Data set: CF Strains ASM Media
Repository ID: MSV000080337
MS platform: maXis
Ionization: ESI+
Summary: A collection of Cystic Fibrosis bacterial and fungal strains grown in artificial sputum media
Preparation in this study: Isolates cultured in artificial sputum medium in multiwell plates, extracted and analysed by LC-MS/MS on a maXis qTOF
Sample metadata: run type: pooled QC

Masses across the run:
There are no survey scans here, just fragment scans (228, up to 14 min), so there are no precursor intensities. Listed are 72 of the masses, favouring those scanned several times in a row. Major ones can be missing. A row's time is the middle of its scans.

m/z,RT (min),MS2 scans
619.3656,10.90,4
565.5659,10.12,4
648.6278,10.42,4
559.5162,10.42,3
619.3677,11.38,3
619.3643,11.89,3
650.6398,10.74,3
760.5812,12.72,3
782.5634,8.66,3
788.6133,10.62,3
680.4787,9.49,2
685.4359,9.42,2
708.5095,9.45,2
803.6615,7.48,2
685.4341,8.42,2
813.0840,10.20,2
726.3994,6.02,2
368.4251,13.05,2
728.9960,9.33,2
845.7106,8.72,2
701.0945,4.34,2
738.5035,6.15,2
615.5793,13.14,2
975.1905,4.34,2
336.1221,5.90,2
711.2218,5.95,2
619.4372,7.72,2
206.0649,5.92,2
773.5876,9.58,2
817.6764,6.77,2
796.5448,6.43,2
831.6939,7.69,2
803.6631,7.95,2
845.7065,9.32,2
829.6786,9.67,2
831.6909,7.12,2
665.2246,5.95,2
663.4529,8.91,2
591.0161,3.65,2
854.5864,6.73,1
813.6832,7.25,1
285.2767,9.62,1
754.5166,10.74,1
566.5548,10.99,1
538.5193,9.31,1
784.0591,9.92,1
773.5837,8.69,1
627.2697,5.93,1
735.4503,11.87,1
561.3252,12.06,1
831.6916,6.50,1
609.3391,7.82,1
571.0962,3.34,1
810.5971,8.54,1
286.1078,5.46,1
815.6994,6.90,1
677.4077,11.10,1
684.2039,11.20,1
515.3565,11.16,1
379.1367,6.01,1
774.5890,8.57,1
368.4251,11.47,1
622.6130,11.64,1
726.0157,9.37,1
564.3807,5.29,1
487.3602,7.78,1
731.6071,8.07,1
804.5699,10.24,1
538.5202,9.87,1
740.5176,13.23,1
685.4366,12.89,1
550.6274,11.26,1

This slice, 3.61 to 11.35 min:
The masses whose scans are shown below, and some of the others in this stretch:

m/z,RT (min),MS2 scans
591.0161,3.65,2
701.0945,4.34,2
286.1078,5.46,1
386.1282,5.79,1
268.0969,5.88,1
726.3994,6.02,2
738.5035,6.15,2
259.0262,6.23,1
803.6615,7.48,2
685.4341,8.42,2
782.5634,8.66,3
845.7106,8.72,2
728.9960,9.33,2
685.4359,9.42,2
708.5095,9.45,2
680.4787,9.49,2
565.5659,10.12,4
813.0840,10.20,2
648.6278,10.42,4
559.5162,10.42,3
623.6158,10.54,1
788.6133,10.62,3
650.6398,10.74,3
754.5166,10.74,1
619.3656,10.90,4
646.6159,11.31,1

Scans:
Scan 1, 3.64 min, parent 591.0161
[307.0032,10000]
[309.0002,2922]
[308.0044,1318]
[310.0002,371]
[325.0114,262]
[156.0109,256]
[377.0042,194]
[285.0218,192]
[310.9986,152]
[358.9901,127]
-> The ion is C20H18Cl2N8NaO4S2+.

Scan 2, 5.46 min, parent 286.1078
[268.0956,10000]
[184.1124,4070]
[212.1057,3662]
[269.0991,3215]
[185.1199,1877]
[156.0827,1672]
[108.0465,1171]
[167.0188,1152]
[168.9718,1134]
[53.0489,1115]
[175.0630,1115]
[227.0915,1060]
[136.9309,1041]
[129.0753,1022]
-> Likely formula C16H15NO4 ([M+H]+, ion C16H16NO4+). Class: Coumarins and derivatives.
Candidates for C16H15NO4 [M+H]+, with the chance of each:
  Coumarin 343, O=C(O)c1cc2cc3c4c(c2oc1=O)CCCN4CCC3 0.50
  something else 0.50
Peaks:
  m/z 268.0956 C16H14NO3+ (H2O lost)
  m/z 212.1057 C14H14NO+ (C2H2O3 lost)
  m/z 184.1124 C13H14N+

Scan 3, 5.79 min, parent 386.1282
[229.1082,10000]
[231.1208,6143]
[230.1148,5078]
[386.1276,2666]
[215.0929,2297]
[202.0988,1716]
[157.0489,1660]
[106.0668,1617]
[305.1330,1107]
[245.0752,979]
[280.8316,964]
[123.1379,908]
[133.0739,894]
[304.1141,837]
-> Likely formula C18H19N5O3S ([M+H]+, ion C18H20N5O3S+).
Peaks:
  m/z 386.1276 C18H20N5O3S+ precursor
  m/z 245.0752 C13H13N2OS+
  m/z 231.1208 C15H19S+
  m/z 229.1082 C12H13N4O+
  m/z 215.0929 C11H11N4O+

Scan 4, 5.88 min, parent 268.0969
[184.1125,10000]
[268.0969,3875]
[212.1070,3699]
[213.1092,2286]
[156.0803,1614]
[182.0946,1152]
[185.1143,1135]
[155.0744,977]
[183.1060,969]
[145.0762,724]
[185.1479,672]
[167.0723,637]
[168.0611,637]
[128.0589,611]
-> Tentative composition C16H14NO3+.
Peaks:
  m/z 268.0969 C16H14NO3+ precursor
  m/z 212.1070 C14H14NO+ (C2O2 lost)
  m/z 184.1125 C13H14N+ (C3O3 lost)
  m/z 156.0803 C11H10N+

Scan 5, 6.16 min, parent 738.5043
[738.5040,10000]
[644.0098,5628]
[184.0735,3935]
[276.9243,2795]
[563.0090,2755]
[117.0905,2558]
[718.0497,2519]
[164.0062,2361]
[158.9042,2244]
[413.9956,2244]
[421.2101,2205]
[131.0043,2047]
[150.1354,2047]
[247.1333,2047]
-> Precursor ion composition C41H73NO8P+; no structure assigned.
Peaks:
  m/z 738.5040 C41H73NO8P+ precursor
  m/z 247.1333 C15H19O3+
  m/z 184.0735 C5H15NO4P+
  m/z 117.0905 C6H13O2+

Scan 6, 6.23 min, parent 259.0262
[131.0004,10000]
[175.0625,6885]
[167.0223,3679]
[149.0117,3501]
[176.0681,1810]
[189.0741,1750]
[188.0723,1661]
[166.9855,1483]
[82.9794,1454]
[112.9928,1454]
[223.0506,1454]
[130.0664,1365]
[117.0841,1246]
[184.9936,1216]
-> Mass differences fit HCl to 223.0506. Formula: undetermined. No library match.

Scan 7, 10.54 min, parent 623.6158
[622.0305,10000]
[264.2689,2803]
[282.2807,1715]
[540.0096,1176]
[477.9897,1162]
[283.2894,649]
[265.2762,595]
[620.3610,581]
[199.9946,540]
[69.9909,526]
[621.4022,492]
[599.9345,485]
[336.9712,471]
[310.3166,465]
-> Tentative composition C40H80NO3+. What was isolated is the M+1 isotope of that ion.

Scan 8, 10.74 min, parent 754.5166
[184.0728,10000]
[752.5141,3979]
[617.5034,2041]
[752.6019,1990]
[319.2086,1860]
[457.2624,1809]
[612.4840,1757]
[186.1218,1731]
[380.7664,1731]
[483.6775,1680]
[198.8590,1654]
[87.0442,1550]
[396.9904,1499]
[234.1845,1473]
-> Fragments with one fitting formula: 87.0442 C4H7O2+. Formula: undetermined. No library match.

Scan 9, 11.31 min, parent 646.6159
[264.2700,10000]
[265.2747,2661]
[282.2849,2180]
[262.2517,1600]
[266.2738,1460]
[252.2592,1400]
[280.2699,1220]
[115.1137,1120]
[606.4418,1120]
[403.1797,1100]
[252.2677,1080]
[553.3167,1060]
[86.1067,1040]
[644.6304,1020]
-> Likely formula C42H79NO3 ([M+H]+, ion C42H80NO3+).

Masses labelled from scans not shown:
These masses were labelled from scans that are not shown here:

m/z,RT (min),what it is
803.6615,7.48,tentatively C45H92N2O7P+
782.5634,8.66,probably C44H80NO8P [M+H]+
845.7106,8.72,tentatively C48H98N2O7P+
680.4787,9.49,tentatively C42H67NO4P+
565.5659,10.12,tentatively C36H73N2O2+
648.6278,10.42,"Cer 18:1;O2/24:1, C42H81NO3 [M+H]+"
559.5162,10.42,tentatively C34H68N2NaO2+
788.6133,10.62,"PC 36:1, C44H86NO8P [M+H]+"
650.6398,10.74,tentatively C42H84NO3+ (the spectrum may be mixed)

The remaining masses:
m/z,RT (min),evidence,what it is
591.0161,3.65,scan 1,C20H18Cl2N8NaO4S2+
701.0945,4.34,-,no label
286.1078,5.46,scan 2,probably C16H15NO4 [M+H]+
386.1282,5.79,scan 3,probably C18H19N5O3S [M+H]+
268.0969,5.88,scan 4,tentatively C16H14NO3+
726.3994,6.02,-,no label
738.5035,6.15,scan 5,C41H73NO8P+
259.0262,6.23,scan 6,no label
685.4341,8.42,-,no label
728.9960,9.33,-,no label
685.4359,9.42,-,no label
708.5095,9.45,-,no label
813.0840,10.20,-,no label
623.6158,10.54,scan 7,perhaps an isotope peak of C40H80NO3+
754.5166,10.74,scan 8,no label
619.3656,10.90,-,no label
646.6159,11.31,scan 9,probably C42H79NO3 [M+H]+